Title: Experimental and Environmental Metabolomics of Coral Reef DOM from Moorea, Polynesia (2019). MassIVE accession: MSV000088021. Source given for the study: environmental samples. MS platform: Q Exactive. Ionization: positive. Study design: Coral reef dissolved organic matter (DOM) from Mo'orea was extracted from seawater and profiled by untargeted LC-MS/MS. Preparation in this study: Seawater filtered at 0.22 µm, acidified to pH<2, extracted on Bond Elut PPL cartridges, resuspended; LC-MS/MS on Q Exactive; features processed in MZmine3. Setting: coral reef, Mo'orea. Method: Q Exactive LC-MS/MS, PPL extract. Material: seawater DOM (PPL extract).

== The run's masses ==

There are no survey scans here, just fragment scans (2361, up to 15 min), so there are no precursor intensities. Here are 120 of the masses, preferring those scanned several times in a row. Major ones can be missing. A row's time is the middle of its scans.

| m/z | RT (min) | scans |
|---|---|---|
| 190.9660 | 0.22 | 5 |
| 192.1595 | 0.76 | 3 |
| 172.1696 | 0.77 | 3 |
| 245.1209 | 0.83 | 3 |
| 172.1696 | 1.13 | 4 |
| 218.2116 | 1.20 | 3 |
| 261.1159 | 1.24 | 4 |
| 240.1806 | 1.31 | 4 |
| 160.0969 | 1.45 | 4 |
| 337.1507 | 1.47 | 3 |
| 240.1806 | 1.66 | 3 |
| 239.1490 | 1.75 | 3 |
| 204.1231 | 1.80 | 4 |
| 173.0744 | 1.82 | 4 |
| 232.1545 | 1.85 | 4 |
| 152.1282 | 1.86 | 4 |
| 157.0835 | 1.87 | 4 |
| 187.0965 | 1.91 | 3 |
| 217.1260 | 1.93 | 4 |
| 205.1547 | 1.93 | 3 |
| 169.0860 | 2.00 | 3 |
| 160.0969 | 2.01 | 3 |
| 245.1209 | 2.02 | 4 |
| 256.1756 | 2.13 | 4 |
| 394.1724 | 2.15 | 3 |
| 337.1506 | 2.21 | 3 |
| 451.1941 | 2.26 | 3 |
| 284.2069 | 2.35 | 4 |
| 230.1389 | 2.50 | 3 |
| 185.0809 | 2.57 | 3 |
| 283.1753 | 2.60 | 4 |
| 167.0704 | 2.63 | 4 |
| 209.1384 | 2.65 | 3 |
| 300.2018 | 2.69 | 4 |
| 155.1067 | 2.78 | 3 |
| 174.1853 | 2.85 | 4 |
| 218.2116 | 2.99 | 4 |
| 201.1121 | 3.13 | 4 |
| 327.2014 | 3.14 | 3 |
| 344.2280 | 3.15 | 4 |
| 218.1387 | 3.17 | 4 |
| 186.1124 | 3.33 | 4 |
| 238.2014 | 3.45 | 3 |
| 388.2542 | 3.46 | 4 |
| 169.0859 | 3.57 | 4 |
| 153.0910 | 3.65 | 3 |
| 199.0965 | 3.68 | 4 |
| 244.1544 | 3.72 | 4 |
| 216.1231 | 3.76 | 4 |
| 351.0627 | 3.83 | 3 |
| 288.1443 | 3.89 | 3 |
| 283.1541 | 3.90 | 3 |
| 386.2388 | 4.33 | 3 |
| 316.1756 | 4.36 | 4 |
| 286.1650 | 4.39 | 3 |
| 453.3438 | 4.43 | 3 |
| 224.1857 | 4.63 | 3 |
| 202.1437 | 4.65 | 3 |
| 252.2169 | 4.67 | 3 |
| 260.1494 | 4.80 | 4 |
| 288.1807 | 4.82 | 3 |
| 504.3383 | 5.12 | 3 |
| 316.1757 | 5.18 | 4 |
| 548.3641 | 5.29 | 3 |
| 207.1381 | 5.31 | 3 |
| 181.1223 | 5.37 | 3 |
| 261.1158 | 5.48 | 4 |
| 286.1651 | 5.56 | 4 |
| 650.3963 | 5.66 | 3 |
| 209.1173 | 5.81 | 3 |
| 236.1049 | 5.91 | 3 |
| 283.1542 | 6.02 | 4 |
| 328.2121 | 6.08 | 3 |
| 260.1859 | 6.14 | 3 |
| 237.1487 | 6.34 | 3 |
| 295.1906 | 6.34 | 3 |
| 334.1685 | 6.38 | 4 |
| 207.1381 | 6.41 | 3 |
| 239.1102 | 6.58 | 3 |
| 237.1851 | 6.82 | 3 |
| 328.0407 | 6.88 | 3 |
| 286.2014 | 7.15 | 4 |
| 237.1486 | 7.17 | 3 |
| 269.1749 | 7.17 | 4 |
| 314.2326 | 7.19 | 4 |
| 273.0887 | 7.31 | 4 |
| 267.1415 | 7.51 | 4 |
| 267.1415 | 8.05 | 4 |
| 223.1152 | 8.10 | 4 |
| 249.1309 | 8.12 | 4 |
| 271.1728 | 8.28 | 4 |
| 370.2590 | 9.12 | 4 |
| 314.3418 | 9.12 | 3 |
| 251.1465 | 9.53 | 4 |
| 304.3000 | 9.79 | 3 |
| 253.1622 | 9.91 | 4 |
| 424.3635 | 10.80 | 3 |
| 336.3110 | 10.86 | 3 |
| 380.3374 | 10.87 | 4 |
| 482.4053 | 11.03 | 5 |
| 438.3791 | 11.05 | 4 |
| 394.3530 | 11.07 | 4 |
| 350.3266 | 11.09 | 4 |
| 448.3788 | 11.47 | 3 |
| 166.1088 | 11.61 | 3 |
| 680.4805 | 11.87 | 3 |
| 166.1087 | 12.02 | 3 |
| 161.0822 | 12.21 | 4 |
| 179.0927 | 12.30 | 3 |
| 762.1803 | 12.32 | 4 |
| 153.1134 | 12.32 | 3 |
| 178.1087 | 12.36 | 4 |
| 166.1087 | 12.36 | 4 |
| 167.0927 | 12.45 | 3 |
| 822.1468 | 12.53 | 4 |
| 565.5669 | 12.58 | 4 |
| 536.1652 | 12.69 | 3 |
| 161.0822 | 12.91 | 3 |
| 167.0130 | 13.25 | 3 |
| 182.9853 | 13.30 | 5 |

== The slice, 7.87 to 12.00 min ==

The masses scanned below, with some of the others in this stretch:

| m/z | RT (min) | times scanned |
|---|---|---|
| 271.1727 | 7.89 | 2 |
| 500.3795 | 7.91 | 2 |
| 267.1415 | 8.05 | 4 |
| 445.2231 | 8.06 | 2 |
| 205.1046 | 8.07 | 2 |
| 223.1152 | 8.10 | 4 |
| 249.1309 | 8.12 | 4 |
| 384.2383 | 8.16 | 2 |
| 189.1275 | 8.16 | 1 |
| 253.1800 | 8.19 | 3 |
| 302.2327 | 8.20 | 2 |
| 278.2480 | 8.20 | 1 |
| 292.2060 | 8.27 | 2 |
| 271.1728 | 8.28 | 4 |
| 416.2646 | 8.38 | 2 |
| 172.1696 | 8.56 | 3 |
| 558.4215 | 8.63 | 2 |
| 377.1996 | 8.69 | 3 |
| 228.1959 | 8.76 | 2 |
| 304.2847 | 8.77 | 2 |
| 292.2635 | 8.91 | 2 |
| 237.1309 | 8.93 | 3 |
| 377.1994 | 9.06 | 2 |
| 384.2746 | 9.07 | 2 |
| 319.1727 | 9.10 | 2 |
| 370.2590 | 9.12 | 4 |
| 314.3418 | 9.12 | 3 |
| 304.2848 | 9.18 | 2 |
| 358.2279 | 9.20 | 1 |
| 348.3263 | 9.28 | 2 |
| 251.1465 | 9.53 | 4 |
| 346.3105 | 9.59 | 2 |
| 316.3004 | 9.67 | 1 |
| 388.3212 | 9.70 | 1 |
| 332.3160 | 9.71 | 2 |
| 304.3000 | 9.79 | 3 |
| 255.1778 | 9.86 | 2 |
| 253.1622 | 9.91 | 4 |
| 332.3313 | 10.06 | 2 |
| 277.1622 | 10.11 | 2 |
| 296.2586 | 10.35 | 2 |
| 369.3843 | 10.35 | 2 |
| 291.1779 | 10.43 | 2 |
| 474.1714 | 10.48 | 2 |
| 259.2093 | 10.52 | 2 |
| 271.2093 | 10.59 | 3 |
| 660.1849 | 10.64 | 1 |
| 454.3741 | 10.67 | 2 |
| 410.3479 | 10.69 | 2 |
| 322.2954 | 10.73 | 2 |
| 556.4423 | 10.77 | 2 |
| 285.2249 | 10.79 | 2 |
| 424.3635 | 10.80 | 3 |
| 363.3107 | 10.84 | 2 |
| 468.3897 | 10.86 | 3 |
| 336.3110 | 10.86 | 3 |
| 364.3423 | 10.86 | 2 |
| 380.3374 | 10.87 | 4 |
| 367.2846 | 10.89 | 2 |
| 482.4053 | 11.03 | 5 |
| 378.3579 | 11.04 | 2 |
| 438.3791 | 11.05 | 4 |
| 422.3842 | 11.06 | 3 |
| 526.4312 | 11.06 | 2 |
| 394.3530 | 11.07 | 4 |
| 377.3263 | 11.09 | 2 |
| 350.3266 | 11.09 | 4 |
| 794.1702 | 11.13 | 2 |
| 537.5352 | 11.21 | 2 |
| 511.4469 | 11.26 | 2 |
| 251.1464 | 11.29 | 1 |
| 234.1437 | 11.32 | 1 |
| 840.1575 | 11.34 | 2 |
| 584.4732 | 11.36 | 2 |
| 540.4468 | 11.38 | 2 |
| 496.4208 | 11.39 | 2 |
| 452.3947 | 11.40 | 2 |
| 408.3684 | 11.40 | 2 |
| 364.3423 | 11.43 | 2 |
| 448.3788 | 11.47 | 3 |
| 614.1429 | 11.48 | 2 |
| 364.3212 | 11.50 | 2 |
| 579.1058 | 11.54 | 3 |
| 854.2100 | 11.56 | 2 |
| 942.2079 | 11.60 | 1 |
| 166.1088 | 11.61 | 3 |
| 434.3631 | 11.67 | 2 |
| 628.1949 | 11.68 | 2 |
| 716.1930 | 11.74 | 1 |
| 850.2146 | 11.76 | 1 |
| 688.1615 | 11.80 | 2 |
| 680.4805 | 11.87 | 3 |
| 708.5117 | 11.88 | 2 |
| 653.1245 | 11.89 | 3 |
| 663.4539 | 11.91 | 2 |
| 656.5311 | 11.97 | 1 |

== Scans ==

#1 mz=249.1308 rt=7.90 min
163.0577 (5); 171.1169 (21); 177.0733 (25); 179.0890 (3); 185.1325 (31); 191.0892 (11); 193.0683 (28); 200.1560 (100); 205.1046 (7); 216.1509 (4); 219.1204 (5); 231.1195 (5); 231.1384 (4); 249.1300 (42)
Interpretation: Ion formula probably C15H21OS+.
Assigned peaks: m/z 163.0577 C10H11S+ (C5H10O lost); m/z 171.1169 C13H15+ (C2H6OS lost); m/z 177.0733 C11H13S+ (C4H8O lost); m/z 185.1325 C14H17+ (CH4OS lost); m/z 191.0892 C12H15S+ (C3H6O lost); m/z 193.0683 C11H13OS+ (C4H8 lost); m/z 200.1560 C15H20+•; m/z 205.1046 C13H17S+ (C2H4O lost); m/z 219.1204 C14H19S+ (CH2O lost); m/z 231.1195 C15H19S+ (H2O lost); m/z 249.1300 C15H21OS+ (precursor)

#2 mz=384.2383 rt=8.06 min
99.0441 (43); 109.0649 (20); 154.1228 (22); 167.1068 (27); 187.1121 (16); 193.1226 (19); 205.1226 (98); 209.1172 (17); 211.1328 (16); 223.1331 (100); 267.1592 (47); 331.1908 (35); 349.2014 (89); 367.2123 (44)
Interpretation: The ion is C20H34NO6+.
Assigned peaks: m/z 99.0441 C5H7O2+; m/z 109.0649 C7H9O+; m/z 154.1228 C9H16NO+; m/z 167.1068 C10H15O2+; m/z 187.1121 C13H15O+; m/z 193.1226 C12H17O2+; m/z 205.1226 C13H17O2+; m/z 209.1172 C12H17O3+; m/z 211.1328 C12H19O3+; m/z 223.1331 C13H19O3+; m/z 267.1592 C15H23O4+; m/z 331.1908 C20H27O4+ (2 H2O + NH3 lost); m/z 349.2014 C20H29O5+ (H2O + NH3 lost); m/z 367.2123 C20H31O6+ (NH3 lost)

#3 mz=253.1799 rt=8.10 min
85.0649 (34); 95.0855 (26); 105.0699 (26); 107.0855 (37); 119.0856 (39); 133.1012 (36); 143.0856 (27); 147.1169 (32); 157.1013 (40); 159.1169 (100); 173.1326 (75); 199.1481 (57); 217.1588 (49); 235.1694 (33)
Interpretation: The ion is C15H25O3+.
Assigned peaks: m/z 85.0649 C5H9O+; m/z 95.0855 C7H11+; m/z 105.0699 C8H9+; m/z 107.0855 C8H11+; m/z 119.0856 C9H11+; m/z 133.1012 C10H13+; m/z 147.1169 C11H15+; m/z 157.1013 C12H13+; m/z 159.1169 C12H15+; m/z 173.1326 C13H17+; m/z 199.1481 C15H19+ (3 H2O lost); m/z 217.1588 C15H21O+ (2 H2O lost); m/z 235.1694 C15H23O2+ (H2O lost)

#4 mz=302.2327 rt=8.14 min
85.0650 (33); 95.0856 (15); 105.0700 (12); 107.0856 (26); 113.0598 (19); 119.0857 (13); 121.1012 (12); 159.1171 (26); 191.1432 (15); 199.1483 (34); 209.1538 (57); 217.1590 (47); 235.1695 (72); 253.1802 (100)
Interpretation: C16H32NO4+; most likely C16H28O4 as [M+NH4]+. No structure assigned.
Assigned peaks: m/z 85.0650 C5H9O+; m/z 95.0856 C7H11+; m/z 105.0700 C8H9+; m/z 107.0856 C8H11+; m/z 113.0598 C6H9O2+; m/z 119.0857 C9H11+; m/z 121.1012 C9H13+; m/z 159.1171 C12H15+; m/z 191.1432 C13H19O+; m/z 199.1483 C15H19+; m/z 209.1538 C13H21O2+; m/z 217.1590 C15H21O+; m/z 235.1695 C15H23O2+; m/z 253.1802 C15H25O3+

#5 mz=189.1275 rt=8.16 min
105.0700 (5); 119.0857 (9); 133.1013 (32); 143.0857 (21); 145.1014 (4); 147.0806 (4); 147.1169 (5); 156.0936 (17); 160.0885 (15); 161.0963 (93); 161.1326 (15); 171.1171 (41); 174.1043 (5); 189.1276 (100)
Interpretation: The ion is C13H17O+.
Assigned peaks: m/z 105.0700 C8H9+ (C5H8O lost); m/z 119.0857 C9H11+ (C4H6O lost); m/z 133.1013 C10H13+ (C3H4O lost); m/z 143.0857 C11H11+ (C2H6O lost); m/z 147.0806 C10H11O+ (C3H6 lost); m/z 147.1169 C11H15+ (C2H2O lost); m/z 156.0936 C12H12+•; m/z 160.0885 C11H12O+•; m/z 161.0963 C11H13O+ (C2H4 lost); m/z 161.1326 C12H17+ (CO lost); m/z 171.1171 C13H15+ (H2O lost); m/z 189.1276 C13H17O+ (precursor)

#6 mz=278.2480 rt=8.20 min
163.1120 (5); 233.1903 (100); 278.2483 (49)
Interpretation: The ion is C18H32NO+.
Assigned peaks: m/z 163.1120 C11H15O+; m/z 233.1903 C16H25O+ (C2H7N lost); m/z 278.2483 C18H32NO+ (precursor)

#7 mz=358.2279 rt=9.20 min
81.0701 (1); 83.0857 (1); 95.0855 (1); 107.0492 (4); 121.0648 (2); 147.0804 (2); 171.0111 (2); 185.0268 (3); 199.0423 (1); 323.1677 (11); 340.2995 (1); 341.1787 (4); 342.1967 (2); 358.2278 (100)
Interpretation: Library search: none. No confident formula. By mass alone: 121.0648 C8H9O+, 107.0492 C7H7O+, 95.0855 C7H11+, 83.0857 C6H11+, 81.0701 C6H9+.

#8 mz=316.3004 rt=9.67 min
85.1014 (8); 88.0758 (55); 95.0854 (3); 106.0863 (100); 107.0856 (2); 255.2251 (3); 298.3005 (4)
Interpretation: Ion formula probably C22H38N+. Another ion of the same compound would help confirm this.

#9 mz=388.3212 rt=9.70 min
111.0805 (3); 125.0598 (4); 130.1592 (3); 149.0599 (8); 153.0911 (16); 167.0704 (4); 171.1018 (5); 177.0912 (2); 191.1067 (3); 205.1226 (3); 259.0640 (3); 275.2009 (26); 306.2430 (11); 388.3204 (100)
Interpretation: Ion formula probably C25H42NO2+.
Assigned peaks: m/z 111.0805 C7H11O+; m/z 125.0598 C7H9O2+; m/z 130.1592 C8H20N+; m/z 149.0599 C9H9O2+; m/z 153.0911 C9H13O2+; m/z 177.0912 C11H13O2+; m/z 191.1067 C12H15O2+; m/z 205.1226 C13H17O2+; m/z 275.2009 C18H27O2+; m/z 306.2430 C19H32NO2+ (C6H10 lost); m/z 388.3204 C25H42NO2+ (precursor)

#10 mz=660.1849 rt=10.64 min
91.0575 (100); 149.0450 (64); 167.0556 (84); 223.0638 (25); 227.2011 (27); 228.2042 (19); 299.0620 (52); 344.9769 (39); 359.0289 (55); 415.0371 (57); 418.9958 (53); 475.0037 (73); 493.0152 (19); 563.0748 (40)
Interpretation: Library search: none. No confident formula. By mass alone: 149.0450 C5H9O5+.

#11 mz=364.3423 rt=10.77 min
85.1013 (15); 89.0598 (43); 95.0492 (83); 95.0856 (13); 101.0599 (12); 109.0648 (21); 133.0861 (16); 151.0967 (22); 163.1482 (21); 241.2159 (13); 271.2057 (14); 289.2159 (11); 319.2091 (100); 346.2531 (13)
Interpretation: C20H46NO4+; most likely C20H42O4 as [M+NH4]+. No structure assigned. Likely class: Organooxygen compounds. A better scan would help confirm this.
Assigned peaks: m/z 85.1013 C6H13+; m/z 95.0492 C6H7O+; m/z 95.0856 C7H11+; m/z 101.0599 C5H9O2+; m/z 109.0648 C7H9O+; m/z 151.0967 C6H15O4+; m/z 163.1482 C12H19+
Chance of each structure for C20H42O4 [M+NH4]+: 2-[2-(2-tetradecoxyethoxy)ethoxy]ethanol, CCCCCCCCCCCCCCOCCOCCOCCO, p=0.33; 2-[2-(2-tetradecan-2-yloxyethoxy)ethoxy]ethanol, CCCCCCCCCCCCC(C)OCCOCCOCCO, p=0.07; something else, p=0.60

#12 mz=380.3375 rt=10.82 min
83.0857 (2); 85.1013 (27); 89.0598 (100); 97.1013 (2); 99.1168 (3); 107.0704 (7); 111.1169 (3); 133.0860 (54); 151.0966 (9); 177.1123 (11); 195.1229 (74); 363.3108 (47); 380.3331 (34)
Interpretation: [M+NH4]+ of C20H42O5; probably 3,6,9,12-Tetraoxatetracosan-1-ol, CCCCCCCCCCCCOCCOCCOCCOCCO or a near isomer.
Assigned peaks: m/z 85.1013 C6H13+; m/z 107.0704 C4H11O3+; m/z 151.0966 C6H15O4+; m/z 195.1229 C8H19O5+; m/z 363.3108 C20H43O5+ (NH3 lost); m/z 380.3331 C20H46NO5+ (precursor)

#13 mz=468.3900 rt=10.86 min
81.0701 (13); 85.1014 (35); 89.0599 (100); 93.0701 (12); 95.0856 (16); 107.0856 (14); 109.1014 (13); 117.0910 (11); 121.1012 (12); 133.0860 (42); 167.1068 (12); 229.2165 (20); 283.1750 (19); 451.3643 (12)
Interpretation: C24H54NO7+; most likely C24H50O7 as [M+NH4]+. No structure assigned. Likely class: Organooxygen compounds. A better scan would help confirm this.
Assigned peaks: m/z 81.0701 C6H9+; m/z 85.1014 C6H13+; m/z 93.0701 C7H9+; m/z 95.0856 C7H11+; m/z 107.0856 C8H11+; m/z 109.1014 C8H13+; m/z 117.0910 C6H13O2+; m/z 121.1012 C9H13+; m/z 167.1068 C10H15O2+; m/z 229.2165 C14H29O2+; m/z 283.1750 C12H27O7+; m/z 451.3643 C24H51O7+ (NH3 lost)
Chance of each structure for C24H50O7 [M+NH4]+: CCCCCCCCCCOCC(C)OCC(C)OCCOCCOCCOCCO (in silico), p=0.13; something else, p=0.87

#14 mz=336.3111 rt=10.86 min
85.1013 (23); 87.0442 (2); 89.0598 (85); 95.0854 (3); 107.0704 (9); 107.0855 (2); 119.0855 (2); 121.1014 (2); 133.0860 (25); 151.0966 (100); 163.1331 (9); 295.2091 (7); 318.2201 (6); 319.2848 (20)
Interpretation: [M+NH4]+ of C18H38O4; probably Triethylene Glycol Monododecyl Ether, CCCCCCCCCCCCOCCOCCOCCO or a near isomer. Likely class: Organooxygen compounds.
Assigned peaks: m/z 85.1013 C6H13+; m/z 107.0704 C4H11O3+; m/z 151.0966 C6H15O4+; m/z 163.1331 C8H19O3+; m/z 319.2848 C18H39O4+ (NH3 lost)

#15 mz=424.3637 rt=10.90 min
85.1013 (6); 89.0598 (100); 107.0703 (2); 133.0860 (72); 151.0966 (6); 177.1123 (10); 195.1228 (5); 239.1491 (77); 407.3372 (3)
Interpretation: [M+NH4]+ of C22H46O6; probably Laureth-5, CCCCCCCCCCCCOCCOCCOCCOCCOCCO or a near isomer. Likely class: Organooxygen compounds.
Assigned peaks: m/z 85.1013 C6H13+; m/z 151.0966 C6H15O4+; m/z 195.1228 C8H19O5+; m/z 239.1491 C10H23O6+

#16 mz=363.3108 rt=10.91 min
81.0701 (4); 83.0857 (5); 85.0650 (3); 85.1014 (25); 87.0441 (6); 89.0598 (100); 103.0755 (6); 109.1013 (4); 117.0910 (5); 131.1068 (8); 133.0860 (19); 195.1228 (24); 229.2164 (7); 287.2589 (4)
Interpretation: Appears at about the same time as scan 12, and the two masses fit one molecule, C20H42O5, as [M+NH4]+ there and [M+H]+ here. Tentatively 3,6,9,12-Tetraoxatetracosan-1-ol, CCCCCCCCCCCCOCCOCCOCCOCCO or a related isomer (C20H42O5, [M+H]+). Likely class: Organooxygen compounds.
Assigned peaks: m/z 83.0857 C6H11+; m/z 85.1014 C6H13+; m/z 87.0441 C4H7O2+; m/z 103.0755 C5H11O2+; m/z 117.0910 C6H13O2+; m/z 131.1068 C7H15O2+; m/z 195.1228 C8H19O5+; m/z 229.2164 C14H29O2+
Chance of each structure for C20H42O5 [M+H]+: 3,6,9,12-Tetraoxatetracosan-1-ol, CCCCCCCCCCCCOCCOCCOCCOCCO, p=0.30; 2-[2-[2-[2-(3-methylundecoxy)ethoxy]ethoxy]ethoxy]ethanol, CCCCCCCCC(C)CCOCCOCCOCCOCCO, p=0.03; something else, p=0.67

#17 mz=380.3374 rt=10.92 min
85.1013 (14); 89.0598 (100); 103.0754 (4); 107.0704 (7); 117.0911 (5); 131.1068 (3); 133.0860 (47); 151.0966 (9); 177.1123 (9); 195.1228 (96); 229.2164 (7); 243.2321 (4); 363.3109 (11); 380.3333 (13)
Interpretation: [M+NH4]+ of C20H42O5; probably 3,6,9,12-Tetraoxatetracosan-1-ol, CCCCCCCCCCCCOCCOCCOCCOCCO or a near isomer. Likely class: Organooxygen compounds.
Assigned peaks: m/z 85.1013 C6H13+; m/z 107.0704 C4H11O3+; m/z 117.0911 C6H13O2+; m/z 151.0966 C6H15O4+; m/z 195.1228 C8H19O5+; m/z 363.3109 C20H43O5+ (NH3 lost); m/z 380.3333 C20H46NO5+ (precursor)

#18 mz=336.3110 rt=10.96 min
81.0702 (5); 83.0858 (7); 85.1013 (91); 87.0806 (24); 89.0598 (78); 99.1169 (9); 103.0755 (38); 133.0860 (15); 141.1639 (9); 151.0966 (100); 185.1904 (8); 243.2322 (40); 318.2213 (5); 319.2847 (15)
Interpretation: Tentatively Triethylene Glycol Monododecyl Ether, CCCCCCCCCCCCOCCOCCOCCO or a related isomer (C18H38O4, [M+NH4]+). Likely class: Organooxygen compounds.
Assigned peaks: m/z 81.0702 C6H9+; m/z 83.0858 C6H11+; m/z 85.1013 C6H13+; m/z 87.0806 C5H11O+; m/z 99.1169 C7H15+; m/z 103.0755 C5H11O2+; m/z 141.1639 C10H21+; m/z 151.0966 C6H15O4+; m/z 243.2322 C15H31O2+; m/z 319.2847 C18H39O4+ (NH3 lost)

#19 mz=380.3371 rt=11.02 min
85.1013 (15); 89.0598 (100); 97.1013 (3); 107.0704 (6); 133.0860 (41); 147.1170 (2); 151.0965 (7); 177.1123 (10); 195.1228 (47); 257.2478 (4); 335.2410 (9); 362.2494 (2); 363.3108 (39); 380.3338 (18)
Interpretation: [M+NH4]+ of C20H42O5; probably 3,6,9,12-Tetraoxatetracosan-1-ol, CCCCCCCCCCCCOCCOCCOCCOCCO or a near isomer. Likely class: Organooxygen compounds.
Assigned peaks: m/z 85.1013 C6H13+; m/z 107.0704 C4H11O3+; m/z 151.0965 C6H15O4+; m/z 195.1228 C8H19O5+; m/z 363.3108 C20H43O5+ (NH3 lost); m/z 380.3338 C20H46NO5+ (precursor)

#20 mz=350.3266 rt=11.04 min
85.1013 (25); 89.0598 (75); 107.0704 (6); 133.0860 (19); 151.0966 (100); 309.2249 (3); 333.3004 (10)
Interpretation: Tentatively 2-[2-(2-tridecoxyethoxy)ethoxy]ethanol, CCCCCCCCCCCCCOCCOCCOCCO or a related isomer (C19H40O4, [M+NH4]+). Likely class: Organooxygen compounds.
Assigned peaks: m/z 85.1013 C6H13+; m/z 107.0704 C4H11O3+; m/z 151.0966 C6H15O4+; m/z 333.3004 C19H41O4+ (NH3 lost)

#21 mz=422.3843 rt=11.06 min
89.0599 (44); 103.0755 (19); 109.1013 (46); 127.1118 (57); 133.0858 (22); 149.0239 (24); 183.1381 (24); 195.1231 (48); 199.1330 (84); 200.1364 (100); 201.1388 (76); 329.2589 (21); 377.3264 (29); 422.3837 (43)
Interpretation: Ion formula probably C23H52NO5+. A better scan would help confirm this.
Assigned peaks: m/z 103.0755 C5H11O2+; m/z 109.1013 C8H13+; m/z 127.1118 C8H15O+; m/z 183.1381 C11H19O2+; m/z 195.1231 C8H19O5+; m/z 199.1330 C11H19O3+; m/z 377.3264 C21H45O5+ (C2H7N lost); m/z 422.3837 C23H52NO5+ (precursor)
Chance of each structure for C23H48O5 [M+NH4]+: 2-[2-[2-(2-pentadecoxyethoxy)ethoxy]ethoxy]ethanol, CCCCCCCCCCCCCCCOCCOCCOCCOCCO, p=0.17; something else, p=0.83

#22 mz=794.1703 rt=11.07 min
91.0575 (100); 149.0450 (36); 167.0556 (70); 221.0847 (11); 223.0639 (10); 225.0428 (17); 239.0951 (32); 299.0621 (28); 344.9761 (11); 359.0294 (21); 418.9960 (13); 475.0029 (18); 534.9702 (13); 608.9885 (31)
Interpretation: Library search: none. No confident formula. By mass alone: 149.0450 C5H9O5+.

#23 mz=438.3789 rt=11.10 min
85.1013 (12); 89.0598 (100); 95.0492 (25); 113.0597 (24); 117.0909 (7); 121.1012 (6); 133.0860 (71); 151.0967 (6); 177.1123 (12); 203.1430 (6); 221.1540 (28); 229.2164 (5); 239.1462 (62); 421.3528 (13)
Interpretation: C23H52NO6+; most likely C23H48O6 as [M+NH4]+. No structure assigned. Likely class: Organooxygen compounds.
Assigned peaks: m/z 85.1013 C6H13+; m/z 95.0492 C6H7O+; m/z 113.0597 C6H9O2+; m/z 117.0909 C6H13O2+; m/z 121.1012 C9H13+; m/z 151.0967 C6H15O4+; m/z 203.1430 C14H19O+; m/z 221.1540 C14H21O2+; m/z 229.2164 C14H29O2+; m/z 421.3528 C23H49O6+ (NH3 lost)
Chance of each structure for C23H48O6 [M+NH4]+: 2-[2-[2-[2-(2-tridecoxyethoxy)ethoxy]ethoxy]ethoxy]ethanol, CCCCCCCCCCCCCOCCOCCOCCOCCOCCO, p=0.38; something else, p=0.62

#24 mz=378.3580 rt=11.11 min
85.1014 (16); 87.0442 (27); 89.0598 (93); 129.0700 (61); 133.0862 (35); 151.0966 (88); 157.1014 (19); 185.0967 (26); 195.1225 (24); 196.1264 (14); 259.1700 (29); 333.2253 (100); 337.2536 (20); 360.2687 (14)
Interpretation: Ion formula probably C21H48NO4+.

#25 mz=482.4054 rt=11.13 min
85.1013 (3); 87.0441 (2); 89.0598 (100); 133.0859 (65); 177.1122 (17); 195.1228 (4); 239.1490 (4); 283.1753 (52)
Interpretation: C25H56NO7+; most likely C25H52O7 as [M+NH4]+. No structure assigned. Likely class: Organooxygen compounds.
Assigned peaks: m/z 195.1228 C8H19O5+; m/z 283.1753 C12H27O7+
Chance of each structure for C25H52O7 [M+NH4]+: CCCCCCCCCCCCCOCCOCCOCCOCCOCCOCCO, p=0.27; CCCCCCCCCCCC(C)OCCOCCOCCOCCOCCOCCO (in silico), p=0.08; something else, p=0.65

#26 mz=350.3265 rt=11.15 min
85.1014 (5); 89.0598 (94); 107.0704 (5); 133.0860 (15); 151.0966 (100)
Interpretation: Tentatively 2-[2-(2-tridecoxyethoxy)ethoxy]ethanol, CCCCCCCCCCCCCOCCOCCOCCO or a related isomer (C19H40O4, [M+NH4]+). Likely class: Organooxygen compounds.
Assigned peaks: m/z 85.1014 C6H13+; m/z 107.0704 C4H11O3+; m/z 151.0966 C6H15O4+

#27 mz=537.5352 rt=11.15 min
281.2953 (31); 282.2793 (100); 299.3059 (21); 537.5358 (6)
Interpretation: [M+H]+ of C34H68N2O2; probably N-[2-(hexadecanoylamino)ethyl]hexadecanamide, CCCCCCCCCCCCCCCC(=O)NCCNC(=O)CCCCCCCCCCCCCCC or a near isomer. Likely class: Fatty Acyls.
Assigned peaks: m/z 281.2953 C18H37N2+; m/z 282.2793 C18H36NO+; m/z 299.3059 C18H39N2O+; m/z 537.5358 C34H69N2O2+ (precursor)

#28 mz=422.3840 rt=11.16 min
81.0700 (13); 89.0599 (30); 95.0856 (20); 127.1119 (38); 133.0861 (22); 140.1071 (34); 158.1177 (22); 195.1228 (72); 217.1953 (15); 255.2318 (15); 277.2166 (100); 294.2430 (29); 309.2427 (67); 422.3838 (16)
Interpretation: Ion formula probably C23H52NO5+. A better scan would help confirm this.
Assigned peaks: m/z 81.0700 C6H9+; m/z 95.0856 C7H11+; m/z 127.1119 C8H15O+; m/z 158.1177 C8H16NO2+; m/z 195.1228 C8H19O5+; m/z 217.1953 C16H25+; m/z 422.3838 C23H52NO5+ (precursor)

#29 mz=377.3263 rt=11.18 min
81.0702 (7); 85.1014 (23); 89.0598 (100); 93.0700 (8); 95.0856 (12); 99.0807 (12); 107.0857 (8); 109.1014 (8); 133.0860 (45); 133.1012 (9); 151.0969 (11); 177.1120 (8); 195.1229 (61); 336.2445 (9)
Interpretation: Tentatively 2-[2-[2-(2-tridecoxyethoxy)ethoxy]ethoxy]ethanol, CCCCCCCCCCCCCOCCOCCOCCOCCO or a related isomer (C21H44O5, [M+H]+). Likely class: Organooxygen compounds.
Assigned peaks: m/z 81.0702 C6H9+; m/z 85.1014 C6H13+; m/z 93.0700 C7H9+; m/z 95.0856 C7H11+; m/z 99.0807 C6H11O+; m/z 107.0857 C8H11+; m/z 109.1014 C8H13+; m/z 133.1012 C10H13+; m/z 151.0969 C6H15O4+; m/z 195.1229 C8H19O5+

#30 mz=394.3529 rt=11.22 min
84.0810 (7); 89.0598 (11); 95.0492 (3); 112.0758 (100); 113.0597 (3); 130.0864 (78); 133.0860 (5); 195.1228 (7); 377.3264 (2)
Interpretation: Appears at about the same time as scan 29, and together they fit one molecule, C21H44O5, as [M+H]+ there and [M+NH4]+ here. So this ion is probably C21H48NO5+.
Assigned peaks: m/z 195.1228 C8H19O5+

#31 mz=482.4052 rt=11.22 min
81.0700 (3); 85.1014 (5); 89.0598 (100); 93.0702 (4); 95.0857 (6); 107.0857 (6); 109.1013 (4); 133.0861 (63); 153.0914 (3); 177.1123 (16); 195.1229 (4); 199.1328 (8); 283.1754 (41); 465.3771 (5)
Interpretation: C25H56NO7+; most likely C25H52O7 as [M+NH4]+. No structure assigned.
Assigned peaks: m/z 85.1014 C6H13+; m/z 95.0857 C7H11+; m/z 107.0857 C8H11+; m/z 199.1328 C11H19O3+; m/z 283.1754 C12H27O7+
Chance of each structure for C25H52O7 [M+NH4]+: CCCCCCCCCCCCCOCCOCCOCCOCCOCCOCCO, p=0.13; CCCCCCCCCCCC(C)OCCOCCOCCOCCOCCOCCO (in silico), p=0.07; something else, p=0.80

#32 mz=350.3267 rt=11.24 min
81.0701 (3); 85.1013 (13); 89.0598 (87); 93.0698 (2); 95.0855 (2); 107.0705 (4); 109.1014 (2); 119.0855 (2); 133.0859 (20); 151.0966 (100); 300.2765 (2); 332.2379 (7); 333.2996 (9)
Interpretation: Tentatively 2-[2-(2-tridecoxyethoxy)ethoxy]ethanol, CCCCCCCCCCCCCOCCOCCOCCO or a related isomer (C19H40O4, [M+NH4]+). Likely class: Organooxygen compounds.
Assigned peaks: m/z 85.1013 C6H13+; m/z 151.0966 C6H15O4+; m/z 333.2996 C19H41O4+ (NH3 lost)

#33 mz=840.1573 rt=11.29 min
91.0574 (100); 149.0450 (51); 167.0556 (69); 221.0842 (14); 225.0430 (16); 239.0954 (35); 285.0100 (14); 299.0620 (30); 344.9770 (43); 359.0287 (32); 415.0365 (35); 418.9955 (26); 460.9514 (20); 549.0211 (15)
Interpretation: Reads as siloxane background ion.

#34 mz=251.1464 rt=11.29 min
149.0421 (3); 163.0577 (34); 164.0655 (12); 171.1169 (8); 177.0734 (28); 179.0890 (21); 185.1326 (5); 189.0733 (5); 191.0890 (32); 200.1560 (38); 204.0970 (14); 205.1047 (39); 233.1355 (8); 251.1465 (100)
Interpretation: Ion formula probably C15H23OS+.
Assigned peaks: m/z 149.0421 C9H9S+; m/z 163.0577 C10H11S+ (C5H12O lost); m/z 164.0655 C10H12S+•; m/z 171.1169 C13H15+; m/z 177.0734 C11H13S+ (C4H10O lost); m/z 179.0890 C11H15S+ (C4H8O lost); m/z 185.1326 C14H17+; m/z 189.0733 C12H13S+; m/z 191.0890 C12H15S+ (C3H8O lost); m/z 200.1560 C15H20+•; m/z 204.0970 C13H16S+•; m/z 205.1047 C13H17S+ (C2H6O lost); m/z 233.1355 C15H21S+ (H2O lost); m/z 251.1465 C15H23OS+ (precursor)

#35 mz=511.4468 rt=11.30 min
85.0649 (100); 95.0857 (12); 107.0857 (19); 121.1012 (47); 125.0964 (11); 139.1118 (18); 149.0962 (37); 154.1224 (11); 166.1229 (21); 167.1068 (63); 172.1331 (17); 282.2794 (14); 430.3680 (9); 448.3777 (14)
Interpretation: Ion formula probably C30H59N2O4+.
Assigned peaks: m/z 85.0649 C5H9O+; m/z 95.0857 C7H11+; m/z 107.0857 C8H11+; m/z 121.1012 C9H13+; m/z 125.0964 C8H13O+; m/z 139.1118 C9H15O+; m/z 149.0962 C10H13O+; m/z 154.1224 C9H16NO+; m/z 166.1229 C10H16NO+; m/z 167.1068 C10H15O2+; m/z 172.1331 C9H18NO2+; m/z 282.2794 C18H36NO+; m/z 430.3680 C28H48NO2+; m/z 448.3777 C28H50NO3+

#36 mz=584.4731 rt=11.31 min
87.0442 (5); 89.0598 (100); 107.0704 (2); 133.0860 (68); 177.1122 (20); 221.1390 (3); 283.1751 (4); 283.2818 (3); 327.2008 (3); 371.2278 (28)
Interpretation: Tentatively CCCCCCCCCCCCCCOCCOCCOCCOCCOCCOCCOCCOCCO or a related isomer (C30H62O9, [M+NH4]+). Likely class: Organooxygen compounds.
Assigned peaks: m/z 87.0442 C4H7O2+; m/z 89.0598 C4H9O2+; m/z 133.0860 C6H13O3+; m/z 177.1122 C8H17O4+; m/z 371.2278 C16H35O9+

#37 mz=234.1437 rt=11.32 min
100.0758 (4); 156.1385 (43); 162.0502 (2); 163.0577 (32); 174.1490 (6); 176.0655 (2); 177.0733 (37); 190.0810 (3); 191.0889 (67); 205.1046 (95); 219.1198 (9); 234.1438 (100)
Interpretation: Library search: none. No confident formula. By mass alone: 156.1385 C9H18NO+.

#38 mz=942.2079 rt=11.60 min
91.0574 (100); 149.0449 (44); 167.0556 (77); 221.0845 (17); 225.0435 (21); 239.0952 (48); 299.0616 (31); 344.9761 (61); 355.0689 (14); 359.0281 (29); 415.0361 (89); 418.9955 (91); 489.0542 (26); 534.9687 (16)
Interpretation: Reads as siloxane background ion.

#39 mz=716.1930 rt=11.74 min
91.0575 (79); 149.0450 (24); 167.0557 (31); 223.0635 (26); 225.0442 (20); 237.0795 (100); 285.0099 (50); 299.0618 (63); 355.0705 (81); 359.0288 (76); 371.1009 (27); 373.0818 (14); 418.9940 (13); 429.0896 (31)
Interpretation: Reads as siloxane background ion.

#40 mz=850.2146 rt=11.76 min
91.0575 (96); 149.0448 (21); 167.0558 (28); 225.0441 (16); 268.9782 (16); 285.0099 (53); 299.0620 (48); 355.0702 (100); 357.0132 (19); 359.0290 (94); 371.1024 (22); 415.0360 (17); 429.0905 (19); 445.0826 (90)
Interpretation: Reads as siloxane background ion.

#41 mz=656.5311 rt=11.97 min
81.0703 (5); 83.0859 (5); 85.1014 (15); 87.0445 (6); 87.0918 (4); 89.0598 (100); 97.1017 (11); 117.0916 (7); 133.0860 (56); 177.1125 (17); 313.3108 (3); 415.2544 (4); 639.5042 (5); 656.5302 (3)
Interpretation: Tentatively CCCCCCCCCCCCCCCCOCCOCCOCCOCCOCCOCCOCCOCCOCCO or a related isomer (C34H70O10, [M+NH4]+). Likely class: Organooxygen compounds.
Assigned peaks: m/z 81.0703 C6H9+; m/z 83.0859 C6H11+; m/z 85.1014 C6H13+; m/z 87.0445 C4H7O2+; m/z 97.1017 C7H13+; m/z 117.0916 C6H13O2+; m/z 415.2544 C18H39O10+; m/z 639.5042 C34H71O10+ (NH3 lost); m/z 656.5302 C34H74NO10+ (precursor)

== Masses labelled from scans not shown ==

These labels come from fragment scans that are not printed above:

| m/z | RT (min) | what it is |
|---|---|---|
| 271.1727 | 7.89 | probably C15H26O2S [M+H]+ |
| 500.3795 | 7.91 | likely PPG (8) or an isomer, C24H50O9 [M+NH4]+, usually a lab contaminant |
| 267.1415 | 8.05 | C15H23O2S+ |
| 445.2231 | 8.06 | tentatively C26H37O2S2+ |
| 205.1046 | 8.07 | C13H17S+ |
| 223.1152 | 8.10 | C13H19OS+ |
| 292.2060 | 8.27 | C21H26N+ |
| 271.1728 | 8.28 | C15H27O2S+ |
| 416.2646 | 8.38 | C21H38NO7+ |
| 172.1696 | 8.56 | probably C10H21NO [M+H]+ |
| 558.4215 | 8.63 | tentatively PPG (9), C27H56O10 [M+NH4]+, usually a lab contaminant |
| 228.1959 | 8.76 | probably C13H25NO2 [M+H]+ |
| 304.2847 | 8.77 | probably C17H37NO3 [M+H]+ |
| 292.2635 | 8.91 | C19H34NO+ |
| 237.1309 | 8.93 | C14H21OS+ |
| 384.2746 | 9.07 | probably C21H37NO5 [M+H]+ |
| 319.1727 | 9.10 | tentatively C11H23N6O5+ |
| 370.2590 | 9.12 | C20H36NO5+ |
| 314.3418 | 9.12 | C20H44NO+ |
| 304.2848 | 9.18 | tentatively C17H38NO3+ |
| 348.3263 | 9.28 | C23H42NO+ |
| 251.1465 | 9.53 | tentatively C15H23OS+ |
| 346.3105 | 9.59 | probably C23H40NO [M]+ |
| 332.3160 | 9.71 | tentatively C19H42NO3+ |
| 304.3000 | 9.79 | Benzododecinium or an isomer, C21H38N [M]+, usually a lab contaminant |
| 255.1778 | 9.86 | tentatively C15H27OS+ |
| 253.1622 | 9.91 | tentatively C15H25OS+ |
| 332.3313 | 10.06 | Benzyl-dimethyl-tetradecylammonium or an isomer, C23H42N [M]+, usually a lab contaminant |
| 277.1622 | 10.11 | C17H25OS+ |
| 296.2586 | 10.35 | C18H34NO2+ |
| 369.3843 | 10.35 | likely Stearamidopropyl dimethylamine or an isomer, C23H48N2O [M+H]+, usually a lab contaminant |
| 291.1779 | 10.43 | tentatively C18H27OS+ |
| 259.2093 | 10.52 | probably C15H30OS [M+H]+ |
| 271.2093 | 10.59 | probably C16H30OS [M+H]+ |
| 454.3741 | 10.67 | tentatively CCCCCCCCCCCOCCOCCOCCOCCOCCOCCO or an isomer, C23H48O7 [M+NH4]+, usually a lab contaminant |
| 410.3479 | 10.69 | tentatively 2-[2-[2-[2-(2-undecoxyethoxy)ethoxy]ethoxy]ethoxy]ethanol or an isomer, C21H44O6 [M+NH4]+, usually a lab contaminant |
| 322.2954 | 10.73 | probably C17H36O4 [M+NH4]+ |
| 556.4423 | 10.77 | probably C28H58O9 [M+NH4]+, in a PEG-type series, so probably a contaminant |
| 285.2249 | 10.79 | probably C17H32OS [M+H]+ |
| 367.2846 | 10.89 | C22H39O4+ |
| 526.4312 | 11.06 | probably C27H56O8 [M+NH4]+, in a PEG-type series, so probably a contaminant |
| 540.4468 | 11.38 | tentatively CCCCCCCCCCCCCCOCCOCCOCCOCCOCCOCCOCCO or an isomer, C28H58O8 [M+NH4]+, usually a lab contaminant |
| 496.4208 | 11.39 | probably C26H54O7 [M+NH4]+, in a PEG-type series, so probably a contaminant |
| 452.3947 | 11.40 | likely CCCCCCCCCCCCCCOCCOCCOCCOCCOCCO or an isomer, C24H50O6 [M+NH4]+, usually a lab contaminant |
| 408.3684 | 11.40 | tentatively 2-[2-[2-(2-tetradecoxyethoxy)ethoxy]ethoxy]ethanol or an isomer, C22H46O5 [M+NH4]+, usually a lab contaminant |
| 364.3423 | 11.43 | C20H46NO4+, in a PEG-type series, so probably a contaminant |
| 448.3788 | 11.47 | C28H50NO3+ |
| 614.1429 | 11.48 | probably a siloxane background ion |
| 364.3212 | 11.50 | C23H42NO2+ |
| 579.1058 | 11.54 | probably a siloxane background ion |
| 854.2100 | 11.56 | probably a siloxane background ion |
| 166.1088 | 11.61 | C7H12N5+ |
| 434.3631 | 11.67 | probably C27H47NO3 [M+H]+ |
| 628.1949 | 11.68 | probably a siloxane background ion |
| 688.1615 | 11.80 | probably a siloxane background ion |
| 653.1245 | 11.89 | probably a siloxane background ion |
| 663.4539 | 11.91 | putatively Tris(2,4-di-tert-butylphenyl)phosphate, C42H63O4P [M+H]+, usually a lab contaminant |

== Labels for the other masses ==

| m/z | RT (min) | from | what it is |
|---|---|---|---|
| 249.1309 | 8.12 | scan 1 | tentatively C15H21OS+ |
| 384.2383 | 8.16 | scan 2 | C20H34NO6+ |
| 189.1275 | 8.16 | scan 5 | C13H17O+ |
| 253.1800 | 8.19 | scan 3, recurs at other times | C15H25O3+ (perhaps background, or a peak's tail) |
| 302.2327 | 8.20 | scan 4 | probably C16H28O4 [M+NH4]+ |
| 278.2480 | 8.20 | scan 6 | C18H32NO+ |
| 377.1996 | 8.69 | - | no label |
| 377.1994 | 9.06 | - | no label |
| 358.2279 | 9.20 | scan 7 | no label |
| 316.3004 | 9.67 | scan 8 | tentatively C22H38N+ |
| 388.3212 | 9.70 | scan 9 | tentatively C25H42NO2+ |
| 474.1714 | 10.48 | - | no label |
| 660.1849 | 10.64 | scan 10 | no label |
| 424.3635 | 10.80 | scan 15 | likely Laureth-5 or an isomer, C22H46O6 [M+NH4]+, usually a lab contaminant |
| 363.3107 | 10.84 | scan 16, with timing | probably [M+H]+ of the molecule that gives 380.3374 (likely 3,6,9,12-Tetraoxatetracosan-1-ol or an isomer), usually a lab contaminant |
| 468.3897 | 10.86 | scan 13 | probably C24H50O7 [M+NH4]+, in a PEG-type series, so probably a contaminant |
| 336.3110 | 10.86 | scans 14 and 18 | likely Triethylene Glycol Monododecyl Ether or an isomer, C18H38O4 [M+NH4]+, usually a lab contaminant |
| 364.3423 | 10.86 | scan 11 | probably C20H42O4 [M+NH4]+, in a PEG-type series, so probably a contaminant |
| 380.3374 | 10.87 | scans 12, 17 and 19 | likely 3,6,9,12-Tetraoxatetracosan-1-ol or an isomer, C20H42O5 [M+NH4]+, usually a lab contaminant |
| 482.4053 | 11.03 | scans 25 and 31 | probably C25H52O7 [M+NH4]+, in a PEG-type series, so probably a contaminant |
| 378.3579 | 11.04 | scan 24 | tentatively C21H48NO4+ |
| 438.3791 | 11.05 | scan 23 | probably C23H48O6 [M+NH4]+, in a PEG-type series, so probably a contaminant |
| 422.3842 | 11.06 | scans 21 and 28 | tentatively C23H52NO5+ |
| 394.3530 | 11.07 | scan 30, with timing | probably [M+NH4]+ of the molecule that gives 377.3263 (C21H44O5), usually a lab contaminant |
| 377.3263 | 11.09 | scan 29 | tentatively 2-[2-[2-(2-tridecoxyethoxy)ethoxy]ethoxy]ethanol or an isomer, C21H44O5 [M+H]+, usually a lab contaminant |
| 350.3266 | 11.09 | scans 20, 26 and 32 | tentatively 2-[2-(2-tridecoxyethoxy)ethoxy]ethanol or an isomer, C19H40O4 [M+NH4]+, usually a lab contaminant |
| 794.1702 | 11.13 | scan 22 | no label |
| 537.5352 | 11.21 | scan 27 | likely N-[2-(hexadecanoylamino)ethyl]hexadecanamide or an isomer, C34H68N2O2 [M+H]+, usually a lab contaminant |
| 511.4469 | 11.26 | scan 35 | tentatively C30H59N2O4+ |
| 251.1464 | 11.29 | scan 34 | tentatively C15H23OS+ |
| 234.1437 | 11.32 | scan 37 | no label |
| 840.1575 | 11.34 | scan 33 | probably a siloxane background ion |
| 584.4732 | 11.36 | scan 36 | tentatively CCCCCCCCCCCCCCOCCOCCOCCOCCOCCOCCOCCOCCO or an isomer, C30H62O9 [M+NH4]+, usually a lab contaminant |
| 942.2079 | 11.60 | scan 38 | probably a siloxane background ion |
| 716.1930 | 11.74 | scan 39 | probably a siloxane background ion |
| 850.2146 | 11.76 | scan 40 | probably a siloxane background ion |
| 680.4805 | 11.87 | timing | probably [M+NH4]+ of the molecule that gives 663.4539 (putatively Tris(2,4-di-tert-butylphenyl)phosphate), usually a lab contaminant |
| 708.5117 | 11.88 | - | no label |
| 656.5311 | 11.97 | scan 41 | tentatively CCCCCCCCCCCCCCCCOCCOCCOCCOCCOCCOCCOCCOCCOCCO or an isomer, C34H70O10 [M+NH4]+, usually a lab contaminant |

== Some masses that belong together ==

- At 10.87 min, 2 masses probably come from one molecule, likely 3,6,9,12-Tetraoxatetracosan-1-ol or an isomer (C20H42O5), usually a lab contaminant: 380.3374 [M+NH4]+ and 363.3107 [M+H]+.
- At 11.09 min, 2 masses probably come from one molecule, tentatively 2-[2-[2-(2-tridecoxyethoxy)ethoxy]ethoxy]ethanol or an isomer (C21H44O5), usually a lab contaminant: 377.3263 [M+H]+ and 394.3530 [M+NH4]+.
- At 11.91 min, 2 masses probably come from one molecule, putatively Tris(2,4-di-tert-butylphenyl)phosphate (C42H63O4P), usually a lab contaminant: 663.4539 [M+H]+ and 680.4805 [M+NH4]+.